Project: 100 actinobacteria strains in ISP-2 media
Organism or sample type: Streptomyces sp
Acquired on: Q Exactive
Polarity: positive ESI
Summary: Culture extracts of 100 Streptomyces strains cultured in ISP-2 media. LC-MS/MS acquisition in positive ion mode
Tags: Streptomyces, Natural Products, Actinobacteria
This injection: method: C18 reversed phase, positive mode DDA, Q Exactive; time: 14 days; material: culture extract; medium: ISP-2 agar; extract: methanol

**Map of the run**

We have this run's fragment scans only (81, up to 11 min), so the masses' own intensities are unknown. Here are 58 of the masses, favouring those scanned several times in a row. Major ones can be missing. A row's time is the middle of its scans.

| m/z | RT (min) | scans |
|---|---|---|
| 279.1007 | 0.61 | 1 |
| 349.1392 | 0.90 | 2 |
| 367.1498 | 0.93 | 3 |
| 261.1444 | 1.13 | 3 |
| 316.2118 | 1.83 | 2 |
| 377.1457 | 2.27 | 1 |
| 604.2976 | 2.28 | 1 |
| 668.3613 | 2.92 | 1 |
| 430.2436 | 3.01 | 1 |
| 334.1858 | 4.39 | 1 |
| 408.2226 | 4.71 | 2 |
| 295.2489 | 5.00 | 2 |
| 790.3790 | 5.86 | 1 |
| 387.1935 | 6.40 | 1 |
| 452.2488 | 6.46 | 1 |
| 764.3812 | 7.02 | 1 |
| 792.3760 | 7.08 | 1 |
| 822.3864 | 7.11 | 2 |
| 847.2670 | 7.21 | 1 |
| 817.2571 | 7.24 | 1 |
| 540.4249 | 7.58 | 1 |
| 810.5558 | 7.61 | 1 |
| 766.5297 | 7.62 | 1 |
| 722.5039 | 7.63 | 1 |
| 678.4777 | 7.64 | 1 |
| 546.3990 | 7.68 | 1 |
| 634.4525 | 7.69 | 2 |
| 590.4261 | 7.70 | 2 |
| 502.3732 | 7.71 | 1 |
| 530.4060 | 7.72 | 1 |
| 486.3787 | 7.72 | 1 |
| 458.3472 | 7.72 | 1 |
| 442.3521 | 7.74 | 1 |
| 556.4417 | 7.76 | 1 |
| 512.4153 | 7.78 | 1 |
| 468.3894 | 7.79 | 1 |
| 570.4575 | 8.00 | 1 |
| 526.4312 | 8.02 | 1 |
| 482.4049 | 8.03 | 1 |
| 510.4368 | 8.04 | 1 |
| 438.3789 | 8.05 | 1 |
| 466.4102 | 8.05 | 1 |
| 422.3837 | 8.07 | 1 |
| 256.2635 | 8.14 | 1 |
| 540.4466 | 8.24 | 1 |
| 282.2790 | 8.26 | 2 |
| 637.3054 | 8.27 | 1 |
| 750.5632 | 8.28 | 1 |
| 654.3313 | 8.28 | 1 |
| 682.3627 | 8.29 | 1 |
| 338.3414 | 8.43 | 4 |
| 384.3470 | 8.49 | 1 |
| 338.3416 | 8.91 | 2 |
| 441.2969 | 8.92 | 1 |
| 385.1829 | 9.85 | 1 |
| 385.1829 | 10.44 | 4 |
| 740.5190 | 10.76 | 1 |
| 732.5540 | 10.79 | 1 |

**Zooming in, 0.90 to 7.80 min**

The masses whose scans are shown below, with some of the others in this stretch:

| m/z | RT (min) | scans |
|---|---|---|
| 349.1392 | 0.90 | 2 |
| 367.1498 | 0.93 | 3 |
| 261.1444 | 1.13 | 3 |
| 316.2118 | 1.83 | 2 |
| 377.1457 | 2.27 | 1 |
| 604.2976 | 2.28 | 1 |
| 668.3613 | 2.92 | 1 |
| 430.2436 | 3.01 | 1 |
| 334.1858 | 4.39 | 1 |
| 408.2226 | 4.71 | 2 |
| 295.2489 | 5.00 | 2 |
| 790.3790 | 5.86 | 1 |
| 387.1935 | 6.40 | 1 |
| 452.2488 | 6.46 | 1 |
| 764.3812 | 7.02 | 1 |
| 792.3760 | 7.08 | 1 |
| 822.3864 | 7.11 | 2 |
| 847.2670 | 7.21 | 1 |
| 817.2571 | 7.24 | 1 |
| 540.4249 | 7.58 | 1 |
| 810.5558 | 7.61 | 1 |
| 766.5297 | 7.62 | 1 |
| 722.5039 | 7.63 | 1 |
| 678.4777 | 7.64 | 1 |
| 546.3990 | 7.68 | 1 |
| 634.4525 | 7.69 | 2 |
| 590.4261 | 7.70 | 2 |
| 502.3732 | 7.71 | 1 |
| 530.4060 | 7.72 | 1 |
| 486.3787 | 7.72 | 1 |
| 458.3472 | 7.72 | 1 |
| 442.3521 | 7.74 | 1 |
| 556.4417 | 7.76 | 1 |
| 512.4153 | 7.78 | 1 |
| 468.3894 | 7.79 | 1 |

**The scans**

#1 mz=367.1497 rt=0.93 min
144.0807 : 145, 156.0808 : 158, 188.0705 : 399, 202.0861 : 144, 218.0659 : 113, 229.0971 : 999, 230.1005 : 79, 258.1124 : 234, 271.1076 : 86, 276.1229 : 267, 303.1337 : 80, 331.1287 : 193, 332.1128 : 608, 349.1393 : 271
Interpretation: Likely 1-beta-D-Glucopyranosyl-L-tryptophan, NC(Cc1cn(C2OC(CO)C(O)C(O)C2O)c2ccccc12)C(=O)O or a close isomer (C17H22N2O7, [M+H]+). Estimated probability 0.84.
Peak formulas, by exact mass:
  144.0807 C10H10N+
  156.0808 C11H10N+
  188.0705 C11H10NO2+
  202.0861 C12H12NO2+
  218.0659 C8H12NO6+
  229.0971 C13H13N2O2+
  258.1124 C15H16NO3+
  271.1076 C15H15N2O3+
  276.1229 C15H18NO4+ (C2H5NO3 lost)
  303.1337 C16H19N2O4+ (CH2O2 + H2O lost)
  331.1287 C17H19N2O5+ (2 H2O lost)
  332.1128 C17H18NO6+ (H2O + NH3 lost)
  349.1393 C17H21N2O6+ (H2O lost)

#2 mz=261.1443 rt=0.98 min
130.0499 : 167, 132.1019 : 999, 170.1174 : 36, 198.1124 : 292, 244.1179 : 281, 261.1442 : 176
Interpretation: Tentatively gamma-Glutamylleucine, CC(C)CC(NC(=O)CCC(N)C(=O)O)C(=O)O or a related isomer (C11H20N2O5, [M+H]+). Estimated probability 0.67. Likely class: Carboxylic acids and derivatives.
Peak formulas, by exact mass:
  130.0499 C5H8NO3+
  132.1019 C6H14NO2+
  198.1124 C10H16NO3+ (CH5NO2 lost)
  244.1179 C11H18NO5+ (NH3 lost)
  261.1442 precursor

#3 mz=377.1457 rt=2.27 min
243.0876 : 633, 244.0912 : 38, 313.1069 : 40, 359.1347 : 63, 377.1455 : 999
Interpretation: Likely Riboflavin, Cc1cc2nc3c(=O)[nH]c(=O)nc-3n(CC(O)C(O)C(O)CO)c2cc1C (C17H20N4O6, [M+H]+). Estimated probability 0.90. Likely class: Pteridines and derivatives.
Ranked candidates for C17H20N4O6 [M+H]+:
  Riboflavin, Cc1cc2nc3c(=O)[nH]c(=O)nc-3n(CC(O)C(O)C(O)CO)c2cc1C, p=0.90
  something else, p=0.10
Peak formulas, by exact mass:
  359.1347 C17H19N4O5+ (H2O lost)
  377.1455 precursor

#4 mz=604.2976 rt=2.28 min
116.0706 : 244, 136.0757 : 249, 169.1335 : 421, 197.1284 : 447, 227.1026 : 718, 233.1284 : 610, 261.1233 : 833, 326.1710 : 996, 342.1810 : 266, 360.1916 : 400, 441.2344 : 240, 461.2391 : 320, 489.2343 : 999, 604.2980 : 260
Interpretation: Likely beta-casochemotide-1, CC(C)C(NC(=O)C1CCCN1C(=O)C(N)Cc1ccc(O)cc1)C(=O)NC(CCC(=O)O)C(=O)N1CCCC1C(=O)O or a close isomer (C29H41N5O9, [M+H]+). Estimated probability 0.74. Likely class: Polypeptides.
Peak formulas, by exact mass:
  116.0706 C5H10NO2+
  136.0757 C8H10NO+
  169.1335 C9H17N2O+
  197.1284 C10H17N2O2+
  227.1026 C10H15N2O4+
  233.1284 C13H17N2O2+
  261.1233 C14H17N2O3+
  326.1710 C15H24N3O5+
  342.1810 C19H24N3O3+
  360.1916 C19H26N3O4+
  441.2344 C20H33N4O7+
  461.2391 C23H33N4O6+
  489.2343 C24H33N4O7+
  604.2980 precursor

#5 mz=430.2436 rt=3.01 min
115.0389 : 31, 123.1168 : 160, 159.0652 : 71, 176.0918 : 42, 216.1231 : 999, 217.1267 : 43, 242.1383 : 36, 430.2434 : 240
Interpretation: Likely COC(=O)CCC(=O)OCCN1C(C)(C)CC(OC(=O)CCC(=O)OC)CC1(C)C (C21H35NO8, [M+H]+). Estimated probability 0.78. Likely class: Carboxylic acids and derivatives.
Ranked candidates for C21H35NO8 [M+H]+:
  COC(=O)CCC(=O)OCCN1C(C)(C)CC(OC(=O)CCC(=O)OC)CC1(C)C, p=0.78
  something else, p=0.22
Peak formulas, by exact mass:
  123.1168 C9H15+
  159.0652 C7H11O4+ (*CCOC(=O)CCC(=O)OC)
  176.0918 C7H14NO4+
  216.1231 C10H18NO4+
  430.2434 precursor

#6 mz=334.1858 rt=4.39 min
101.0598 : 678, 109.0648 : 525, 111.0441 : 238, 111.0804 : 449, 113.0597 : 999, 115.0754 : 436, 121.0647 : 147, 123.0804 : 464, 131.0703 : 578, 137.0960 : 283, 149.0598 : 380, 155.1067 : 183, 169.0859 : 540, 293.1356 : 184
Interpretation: C15H28NO7+; most likely C15H24O7 as [M+NH4]+. No structure assigned. Estimated probability 0.87.
Peak formulas, by exact mass:
  101.0598 C5H9O2+
  109.0648 C7H9O+
  111.0441 C6H7O2+
  111.0804 C7H11O+
  113.0597 C6H9O2+
  115.0754 C6H11O2+
  121.0647 C8H9O+
  131.0703 C6H11O3+
  137.0960 C9H13O+
  149.0598 C9H9O2+
  155.1067 C9H15O2+
  169.0859 C9H13O3+

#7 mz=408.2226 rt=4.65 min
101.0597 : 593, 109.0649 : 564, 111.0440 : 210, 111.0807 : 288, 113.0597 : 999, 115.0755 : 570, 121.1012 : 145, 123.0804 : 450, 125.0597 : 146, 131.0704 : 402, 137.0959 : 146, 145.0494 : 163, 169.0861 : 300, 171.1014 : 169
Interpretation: C18H34NO9+; most likely C18H30O9 as [M+NH4]+. No structure assigned. Estimated probability 0.76.
Peak formulas, by exact mass:
  101.0597 C5H9O2+
  109.0649 C7H9O+
  111.0440 C6H7O2+
  111.0807 C7H11O+
  113.0597 C6H9O2+
  115.0755 C6H11O2+
  121.1012 C9H13+
  125.0597 C7H9O2+
  131.0704 C6H11O3+
  137.0959 C9H13O+
  145.0494 C6H9O4+
  169.0861 C9H13O3+
  171.1014 C9H15O3+

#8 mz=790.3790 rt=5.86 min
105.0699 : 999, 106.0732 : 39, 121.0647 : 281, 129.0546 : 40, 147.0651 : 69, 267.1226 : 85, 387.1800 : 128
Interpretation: Tentative composition C44H56NO12+. Another ion of the same compound would help confirm this. Estimated probability 0.75.
Peak formulas, by exact mass:
  105.0699 C8H9+
  121.0647 C8H9O+
  129.0546 C6H9O3+
  147.0651 C6H11O4+
  267.1226 C14H19O5+
  387.1800 C22H27O6+

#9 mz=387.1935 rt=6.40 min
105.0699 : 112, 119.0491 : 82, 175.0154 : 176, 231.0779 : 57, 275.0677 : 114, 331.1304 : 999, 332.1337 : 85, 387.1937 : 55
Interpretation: Mass differences fit C4H8 to 331.1304. By mass alone: 105.0699 C8H9+. Ranked ion formulas (unconfirmed): C19H32O6P+ 0.33. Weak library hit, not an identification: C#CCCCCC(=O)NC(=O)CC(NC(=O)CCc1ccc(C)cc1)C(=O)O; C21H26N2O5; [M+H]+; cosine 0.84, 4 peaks.

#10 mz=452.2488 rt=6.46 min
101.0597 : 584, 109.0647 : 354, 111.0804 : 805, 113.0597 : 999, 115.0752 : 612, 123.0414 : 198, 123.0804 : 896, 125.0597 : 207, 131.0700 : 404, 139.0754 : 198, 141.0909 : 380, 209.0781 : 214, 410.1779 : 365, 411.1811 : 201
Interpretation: Tentative composition C20H38NO10+. Estimated probability 0.55.
Peak formulas, by exact mass:
  101.0597 C5H9O2+
  109.0647 C7H9O+
  111.0804 C7H11O+
  113.0597 C6H9O2+
  115.0752 C6H11O2+
  125.0597 C7H9O2+
  131.0700 C6H11O3+
  139.0754 C8H11O2+
  141.0909 C8H13O2+

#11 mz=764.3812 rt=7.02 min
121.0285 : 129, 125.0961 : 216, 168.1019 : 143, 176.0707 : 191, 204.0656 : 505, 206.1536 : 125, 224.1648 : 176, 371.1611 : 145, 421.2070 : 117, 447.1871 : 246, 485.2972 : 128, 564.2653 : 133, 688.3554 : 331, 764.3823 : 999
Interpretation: By mass alone: 125.0961 C8H13O+. No formula scored well. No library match.

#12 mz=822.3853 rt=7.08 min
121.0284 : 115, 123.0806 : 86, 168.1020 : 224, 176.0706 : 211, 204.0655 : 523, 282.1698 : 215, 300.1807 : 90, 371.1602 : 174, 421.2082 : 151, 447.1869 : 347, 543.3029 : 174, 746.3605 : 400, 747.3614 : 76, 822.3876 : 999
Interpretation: No formula scored well. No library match.

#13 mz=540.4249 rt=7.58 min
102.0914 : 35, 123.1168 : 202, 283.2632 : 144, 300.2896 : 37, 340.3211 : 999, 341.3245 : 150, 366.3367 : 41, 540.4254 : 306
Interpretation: C31H58NO6+; most likely C31H57NO6 as [M+H]+. No structure assigned. Estimated probability 0.81. Likely class: Fatty Acyls.
Ranked candidates for C31H57NO6 [M+H]+:
  CCCCCCCCCCCCCCCC(=O)OCCN1C(C)(C)CC(OC(=O)CCC(=O)O)CC1(C)C (in silico), p=0.23
  something else, p=0.77
Peak formulas, by exact mass:
  123.1168 C9H15+
  283.2632 C18H35O2+
  340.3211 C21H42NO2+
  366.3367 C23H44NO2+
  540.4254 precursor

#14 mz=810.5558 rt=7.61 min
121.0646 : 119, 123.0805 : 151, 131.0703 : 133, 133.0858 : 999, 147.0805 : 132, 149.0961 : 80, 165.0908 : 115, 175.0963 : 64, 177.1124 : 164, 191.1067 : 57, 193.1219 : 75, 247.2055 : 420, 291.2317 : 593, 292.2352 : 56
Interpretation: Tentatively CCCCCCCCCc1ccc(OCCOCCOCCOCCOCCOCCOCCOCCOCCOCCOCCOCCOCCO)cc1 or a related isomer (C41H76O14, [M+NH4]+). Estimated probability 0.52. Likely class: Phenol ethers.
Ranked candidates for C41H76O14 [M+NH4]+:
  CCCCCCCCCc1ccc(OCCOCCOCCOCCOCCOCCOCCOCCOCCOCCOCCOCCOCCO)cc1, p=0.38
  CCC(C)CCC(CC)c1ccc(OCCOCCOCCOCCOCCOCCOCCOCCOCCOCCOCCOCCOCCO)cc1, p=0.06
  CCCCCCC(C)(C)c1ccc(OCCOCCOCCOCCOCCOCCOCCOCCOCCOCCOCCOCCOCCO)cc1, p=0.05
  CCCCCC(C)(CC)c1ccc(OCCOCCOCCOCCOCCOCCOCCOCCOCCOCCOCCOCCOCCO)cc1, p=0.04
  something else, p=0.47
Peak formulas, by exact mass:
  121.0646 C8H9O+
  131.0703 C6H11O3+
  133.0858 C6H13O3+
  147.0805 C10H11O+
  149.0961 C10H13O+
  165.0908 C10H13O2+
  175.0963 C8H15O4+
  177.1124 C8H17O4+
  191.1067 C12H15O2+
  193.1219 C12H17O2+
  247.2055 C17H27O+
  291.2317 C19H31O2+

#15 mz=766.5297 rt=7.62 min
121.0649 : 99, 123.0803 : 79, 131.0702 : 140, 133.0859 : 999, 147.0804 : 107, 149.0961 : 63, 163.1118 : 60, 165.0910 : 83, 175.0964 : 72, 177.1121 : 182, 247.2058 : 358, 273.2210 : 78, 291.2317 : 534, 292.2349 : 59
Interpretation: Tentatively CCCCCCCCCc1ccc(OCCOCCOCCOCCOCCOCCOCCOCCOCCOCCOCCOCCO)cc1 or a related isomer (C39H72O13, [M+NH4]+). Estimated probability 0.52. Likely class: Phenol ethers.
Ranked candidates for C39H72O13 [M+NH4]+:
  CCCCCCCCCc1ccc(OCCOCCOCCOCCOCCOCCOCCOCCOCCOCCOCCOCCO)cc1, p=0.36
  CCC(C)CCC(CC)c1ccc(OCCOCCOCCOCCOCCOCCOCCOCCOCCOCCOCCOCCO)cc1, p=0.04
  CCCCCCC(C)(C)c1ccc(OCCOCCOCCOCCOCCOCCOCCOCCOCCOCCOCCOCCO)cc1, p=0.03
  something else, p=0.57
Peak formulas, by exact mass:
  121.0649 C8H9O+
  131.0702 C6H11O3+
  133.0859 C6H13O3+
  147.0804 C10H11O+
  149.0961 C10H13O+
  163.1118 C11H15O+
  165.0910 C10H13O2+
  175.0964 C8H15O4+
  177.1121 C8H17O4+
  247.2058 C17H27O+
  273.2210 C19H29O+
  291.2317 C19H31O2+

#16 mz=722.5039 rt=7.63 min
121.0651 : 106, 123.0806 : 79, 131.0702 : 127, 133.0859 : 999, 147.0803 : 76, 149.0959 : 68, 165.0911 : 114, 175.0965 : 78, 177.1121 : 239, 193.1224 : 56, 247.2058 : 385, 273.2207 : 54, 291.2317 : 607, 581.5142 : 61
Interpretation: Tentatively CCCCCCCCCc1ccc(OCCOCCOCCOCCOCCOCCOCCOCCOCCOCCOCCO)cc1 or a related isomer (C37H68O12, [M+NH4]+). Estimated probability 0.53. Likely class: Phenol ethers.
Ranked candidates for C37H68O12 [M+NH4]+:
  CCCCCCCCCc1ccc(OCCOCCOCCOCCOCCOCCOCCOCCOCCOCCOCCO)cc1, p=0.39
  CCCCCCC(C)(C)c1ccc(OCCOCCOCCOCCOCCOCCOCCOCCOCCOCCOCCO)cc1, p=0.05
  CCC(C)CCC(CC)c1ccc(OCCOCCOCCOCCOCCOCCOCCOCCOCCOCCOCCO)cc1, p=0.05
  CCCCCC(C)(CC)c1ccc(OCCOCCOCCOCCOCCOCCOCCOCCOCCOCCOCCO)cc1, p=0.04
  something else, p=0.47
Peak formulas, by exact mass:
  121.0651 C8H9O+
  131.0702 C6H11O3+
  133.0859 C6H13O3+
  147.0803 C10H11O+
  149.0959 C10H13O+
  165.0911 C10H13O2+
  175.0965 C8H15O4+
  177.1121 C8H17O4+
  193.1224 C12H17O2+
  247.2058 C17H27O+
  273.2207 C19H29O+
  291.2317 C19H31O2+
  581.5142 C36H69O5+

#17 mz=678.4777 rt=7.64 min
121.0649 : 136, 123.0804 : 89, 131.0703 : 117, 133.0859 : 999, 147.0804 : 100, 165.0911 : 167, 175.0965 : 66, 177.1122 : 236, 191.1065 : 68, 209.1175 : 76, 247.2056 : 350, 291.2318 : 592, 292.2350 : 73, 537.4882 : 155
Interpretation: Tentatively CCCCCCCCCc1ccc(OCCOCCOCCOCCOCCOCCOCCOCCOCCOCCO)cc1 or a related isomer (C35H64O11, [M+NH4]+). Estimated probability 0.52. Likely class: Phenol ethers.
Ranked candidates for C35H64O11 [M+NH4]+:
  CCCCCCCCCc1ccc(OCCOCCOCCOCCOCCOCCOCCOCCOCCOCCO)cc1, p=0.20
  CCCCCC(C)(CC)c1ccc(OCCOCCOCCOCCOCCOCCOCCOCCOCCOCCO)cc1, p=0.03
  something else, p=0.77
Peak formulas, by exact mass:
  121.0649 C8H9O+
  131.0703 C6H11O3+
  133.0859 C6H13O3+
  147.0804 C10H11O+
  165.0911 C10H13O2+
  175.0965 C8H15O4+
  177.1122 C8H17O4+
  191.1065 C12H15O2+
  209.1175 C12H17O3+
  247.2056 C17H27O+
  291.2318 C19H31O2+
  537.4882 C34H65O4+

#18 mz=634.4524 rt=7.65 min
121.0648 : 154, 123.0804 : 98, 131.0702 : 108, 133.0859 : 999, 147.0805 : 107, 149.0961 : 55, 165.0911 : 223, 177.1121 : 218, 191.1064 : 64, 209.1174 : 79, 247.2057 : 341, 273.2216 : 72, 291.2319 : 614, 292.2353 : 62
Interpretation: [M+NH4]+ of C33H60O10; best candidate, uncertain: Nonoxynol-9, CCCCCCCCCc1ccc(OCCOCCOCCOCCOCCOCCOCCOCCOCCO)cc1. Estimated probability 0.65. Likely class: Phenol ethers.
Ranked candidates for C33H60O10 [M+NH4]+:
  Nonoxynol-9, CCCCCCCCCc1ccc(OCCOCCOCCOCCOCCOCCOCCOCCOCCO)cc1, p=0.65
  CCC(C)CC(C)(CC)c1ccc(OCCOCCOCCOCCOCCOCCOCCOCCOCCO)cc1, p=0.06
  CCC(C)CCC(CC)c1ccc(OCCOCCOCCOCCOCCOCCOCCOCCOCCO)cc1, p=0.05
  CCCCCCC(C)(C)c1ccc(OCCOCCOCCOCCOCCOCCOCCOCCOCCO)cc1, p=0.04
  something else, p=0.20
Peak formulas, by exact mass:
  121.0648 C8H9O+
  131.0702 C6H11O3+
  133.0859 C6H13O3+
  147.0805 C10H11O+
  149.0961 C10H13O+
  165.0911 C10H13O2+
  177.1121 C8H17O4+
  191.1064 C12H15O2+
  209.1174 C12H17O3+
  247.2057 C17H27O+
  273.2216 C19H29O+
  291.2319 C19H31O2+

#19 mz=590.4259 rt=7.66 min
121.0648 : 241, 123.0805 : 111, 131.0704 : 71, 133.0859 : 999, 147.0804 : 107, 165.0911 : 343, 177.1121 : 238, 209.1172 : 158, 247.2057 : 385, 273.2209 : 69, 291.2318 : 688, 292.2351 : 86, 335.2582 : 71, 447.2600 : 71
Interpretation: Tentatively CCCCCCCCCc1ccc(OCCOCCOCCOCCOCCOCCOCCOCCO)cc1 or a related isomer (C31H56O9, [M+NH4]+). Estimated probability 0.52.
Ranked candidates for C31H56O9 [M+NH4]+:
  CCCCCCCCCc1ccc(OCCOCCOCCOCCOCCOCCOCCOCCO)cc1, p=0.32
  CCCCCCC(C)(C)c1ccc(OCCOCCOCCOCCOCCOCCOCCOCCO)cc1, p=0.06
  CCC(C)CCC(CC)c1ccc(OCCOCCOCCOCCOCCOCCOCCOCCO)cc1, p=0.04
  CCCCC(CCCC)c1ccc(OCCOCCOCCOCCOCCOCCOCCOCCO)cc1, p=0.04
  CCCCCC(C)(CC)c1ccc(OCCOCCOCCOCCOCCOCCOCCOCCO)cc1, p=0.03
  something else, p=0.51
Peak formulas, by exact mass:
  121.0648 C8H9O+
  131.0704 C6H11O3+
  147.0804 C10H11O+
  165.0911 C10H13O2+
  209.1172 C12H17O3+
  247.2057 C17H27O+
  273.2209 C19H29O+
  291.2318 C19H31O2+
  447.2600 C22H39O9+

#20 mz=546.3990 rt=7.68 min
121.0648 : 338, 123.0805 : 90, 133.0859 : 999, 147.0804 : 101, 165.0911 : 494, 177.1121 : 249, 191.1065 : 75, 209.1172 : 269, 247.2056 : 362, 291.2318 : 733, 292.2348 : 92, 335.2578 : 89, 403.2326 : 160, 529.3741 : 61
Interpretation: Tentatively CCCCCCCCCc1ccc(OCCOCCOCCOCCOCCOCCOCCO)cc1 or a related isomer (C29H52O8, [M+NH4]+). Estimated probability 0.51.
Ranked candidates for C29H52O8 [M+NH4]+:
  CCCCCCCCCc1ccc(OCCOCCOCCOCCOCCOCCOCCO)cc1, p=0.21
  CCCCCCC(C)(C)c1ccc(OCCOCCOCCOCCOCCOCCOCCO)cc1, p=0.17
  something else, p=0.62
Peak formulas, by exact mass:
  121.0648 C8H9O+
  147.0804 C10H11O+
  165.0911 C10H13O2+
  191.1065 C12H15O2+
  209.1172 C12H17O3+
  247.2056 C17H27O+
  291.2318 C19H31O2+
  403.2326 C20H35O8+
  529.3741 C29H53O8+ (NH3 lost)

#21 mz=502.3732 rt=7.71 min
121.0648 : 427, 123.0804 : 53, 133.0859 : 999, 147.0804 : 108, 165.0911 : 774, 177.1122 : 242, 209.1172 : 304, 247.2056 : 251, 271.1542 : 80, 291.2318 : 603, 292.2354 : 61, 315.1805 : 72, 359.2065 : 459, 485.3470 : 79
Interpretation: Tentatively CCCCCCCCCc1ccc(OCCOCCOCCOCCOCCOCCO)cc1 or a related isomer (C27H48O7, [M+NH4]+). Estimated probability 0.51. Likely class: Benzene and substituted derivatives.
Ranked candidates for C27H48O7 [M+NH4]+:
  CCCCCCCCCc1ccc(OCCOCCOCCOCCOCCOCCO)cc1, p=0.37
  CCCCCCC(C)(C)c1ccc(OCCOCCOCCOCCOCCOCCO)cc1, p=0.29
  CCC(C)CCC(CC)c1ccc(OCCOCCOCCOCCOCCOCCO)cc1, p=0.04
  something else, p=0.30
Peak formulas, by exact mass:
  121.0648 C8H9O+
  147.0804 C10H11O+
  165.0911 C10H13O2+
  209.1172 C12H17O3+
  247.2056 C17H27O+
  271.1542 C14H23O5+
  315.1805 C16H27O6+
  359.2065 C18H31O7+
  485.3470 C27H49O7+ (NH3 lost)

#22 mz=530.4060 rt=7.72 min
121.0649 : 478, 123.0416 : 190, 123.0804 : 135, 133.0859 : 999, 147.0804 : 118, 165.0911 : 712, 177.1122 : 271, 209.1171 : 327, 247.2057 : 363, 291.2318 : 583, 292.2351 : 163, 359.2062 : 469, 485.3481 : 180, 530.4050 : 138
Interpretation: Mass differences fit C2H7N to 485.3481. By mass alone: 121.0649 C8H9O+. Ranked ion formulas (unconfirmed): C29H56NO7+ 0.42. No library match.

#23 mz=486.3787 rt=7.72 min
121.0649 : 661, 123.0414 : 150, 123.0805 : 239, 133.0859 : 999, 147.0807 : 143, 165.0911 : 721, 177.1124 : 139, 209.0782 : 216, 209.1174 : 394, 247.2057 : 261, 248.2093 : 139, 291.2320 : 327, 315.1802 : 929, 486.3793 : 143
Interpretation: Tentative composition C27H52NO6+. Estimated probability 0.51.
Peak formulas, by exact mass:
  121.0649 C8H9O+
  147.0807 C10H11O+
  165.0911 C10H13O2+
  209.1174 C12H17O3+
  247.2057 C17H27O+
  315.1802 C16H27O6+
  486.3793 precursor

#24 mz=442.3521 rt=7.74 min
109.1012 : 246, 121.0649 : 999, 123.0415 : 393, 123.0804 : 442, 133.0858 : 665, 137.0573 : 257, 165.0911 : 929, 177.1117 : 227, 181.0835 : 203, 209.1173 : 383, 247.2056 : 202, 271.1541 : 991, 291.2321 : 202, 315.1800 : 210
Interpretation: C25H48NO5+; most likely C25H44O5 as [M+NH4]+. No structure assigned. Estimated probability 0.76.
Peak formulas, by exact mass:
  109.1012 C8H13+
  121.0649 C8H9O+
  165.0911 C10H13O2+
  209.1173 C12H17O3+
  271.1541 C14H23O5+

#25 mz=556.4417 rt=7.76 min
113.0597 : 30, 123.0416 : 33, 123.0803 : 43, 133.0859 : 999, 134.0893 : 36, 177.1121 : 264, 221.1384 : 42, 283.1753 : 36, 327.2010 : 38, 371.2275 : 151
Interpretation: Tentatively Octaethylene glycol monododecyl ether, CCCCCCCCCCCCOCCOCCOCCOCCOCCOCCOCCOCCO or a related isomer (C28H58O9, [M+NH4]+). Estimated probability 0.67. Likely class: Organooxygen compounds.
Peak formulas, by exact mass:
  133.0859 C6H13O3+
  177.1121 C8H17O4+
  221.1384 C10H21O5+
  371.2275 C16H35O9+

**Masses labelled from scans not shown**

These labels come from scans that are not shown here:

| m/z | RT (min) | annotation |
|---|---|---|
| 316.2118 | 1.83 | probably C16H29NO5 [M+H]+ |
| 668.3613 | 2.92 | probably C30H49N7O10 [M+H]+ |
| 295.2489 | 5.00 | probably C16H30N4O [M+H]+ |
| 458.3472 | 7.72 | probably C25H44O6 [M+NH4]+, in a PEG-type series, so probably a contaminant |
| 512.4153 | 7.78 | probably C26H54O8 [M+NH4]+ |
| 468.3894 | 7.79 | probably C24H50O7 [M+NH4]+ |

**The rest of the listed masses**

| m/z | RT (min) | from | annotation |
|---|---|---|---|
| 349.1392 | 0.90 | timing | probably [M+H-H2O]+ of the molecule that gives 367.1498 (likely 1-beta-D-Glucopyranosyl-L-tryptophan or an isomer) |
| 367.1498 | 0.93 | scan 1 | likely 1-beta-D-Glucopyranosyl-L-tryptophan or an isomer, C17H22N2O7 [M+H]+ |
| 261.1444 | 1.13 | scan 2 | tentatively gamma-Glutamylleucine or an isomer, C11H20N2O5 [M+H]+ |
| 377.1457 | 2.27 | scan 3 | likely Riboflavin, C17H20N4O6 [M+H]+ |
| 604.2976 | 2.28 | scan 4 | likely beta-casochemotide-1 or an isomer, C29H41N5O9 [M+H]+ |
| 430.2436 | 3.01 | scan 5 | likely COC(=O)CCC(=O)OCCN1C(C)(C)CC(OC(=O)CCC(=O)OC)CC1(C)C, C21H35NO8 [M+H]+, usually a lab contaminant |
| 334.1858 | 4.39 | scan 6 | probably C15H24O7 [M+NH4]+ |
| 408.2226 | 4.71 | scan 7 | probably C18H30O9 [M+NH4]+ |
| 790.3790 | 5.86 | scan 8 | tentatively C44H56NO12+ |
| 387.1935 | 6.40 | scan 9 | unlabelled |
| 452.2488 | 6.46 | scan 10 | tentatively C20H38NO10+ |
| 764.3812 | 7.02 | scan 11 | unlabelled |
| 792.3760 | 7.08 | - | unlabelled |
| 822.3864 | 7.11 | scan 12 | unlabelled |
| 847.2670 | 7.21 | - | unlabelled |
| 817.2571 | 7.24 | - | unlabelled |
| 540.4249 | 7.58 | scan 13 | probably C31H57NO6 [M+H]+ |
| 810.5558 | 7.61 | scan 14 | tentatively CCCCCCCCCc1ccc(OCCOCCOCCOCCOCCOCCOCCOCCOCCOCCOCCOCCOCCO)cc1 or an isomer, C41H76O14 [M+NH4]+, usually a lab contaminant |
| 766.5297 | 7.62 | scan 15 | tentatively CCCCCCCCCc1ccc(OCCOCCOCCOCCOCCOCCOCCOCCOCCOCCOCCOCCO)cc1 or an isomer, C39H72O13 [M+NH4]+, usually a lab contaminant |
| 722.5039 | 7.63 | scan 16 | tentatively CCCCCCCCCc1ccc(OCCOCCOCCOCCOCCOCCOCCOCCOCCOCCOCCO)cc1 or an isomer, C37H68O12 [M+NH4]+, usually a lab contaminant |
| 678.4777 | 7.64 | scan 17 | tentatively CCCCCCCCCc1ccc(OCCOCCOCCOCCOCCOCCOCCOCCOCCOCCO)cc1 or an isomer, C35H64O11 [M+NH4]+, usually a lab contaminant |
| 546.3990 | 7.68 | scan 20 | tentatively CCCCCCCCCc1ccc(OCCOCCOCCOCCOCCOCCOCCO)cc1 or an isomer, C29H52O8 [M+NH4]+, usually a lab contaminant |
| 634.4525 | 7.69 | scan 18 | tentatively Nonoxynol-9, C33H60O10 [M+NH4]+, usually a lab contaminant |
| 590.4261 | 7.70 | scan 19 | tentatively CCCCCCCCCc1ccc(OCCOCCOCCOCCOCCOCCOCCOCCO)cc1 or an isomer, C31H56O9 [M+NH4]+, usually a lab contaminant |
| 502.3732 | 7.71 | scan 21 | tentatively CCCCCCCCCc1ccc(OCCOCCOCCOCCOCCOCCO)cc1 or an isomer, C27H48O7 [M+NH4]+, usually a lab contaminant |
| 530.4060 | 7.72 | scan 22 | unlabelled |
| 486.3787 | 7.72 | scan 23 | tentatively C27H52NO6+ |
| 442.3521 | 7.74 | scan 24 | probably C25H44O5 [M+NH4]+ |
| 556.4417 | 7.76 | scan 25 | tentatively Octaethylene glycol monododecyl ether or an isomer, C28H58O9 [M+NH4]+, usually a lab contaminant |

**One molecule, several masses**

- At 0.93 min, 2 masses probably come from one molecule, likely 1-beta-D-Glucopyranosyl-L-tryptophan or an isomer (C17H22N2O7): 367.1498 [M+H]+ and 349.1392 [M+H-H2O]+.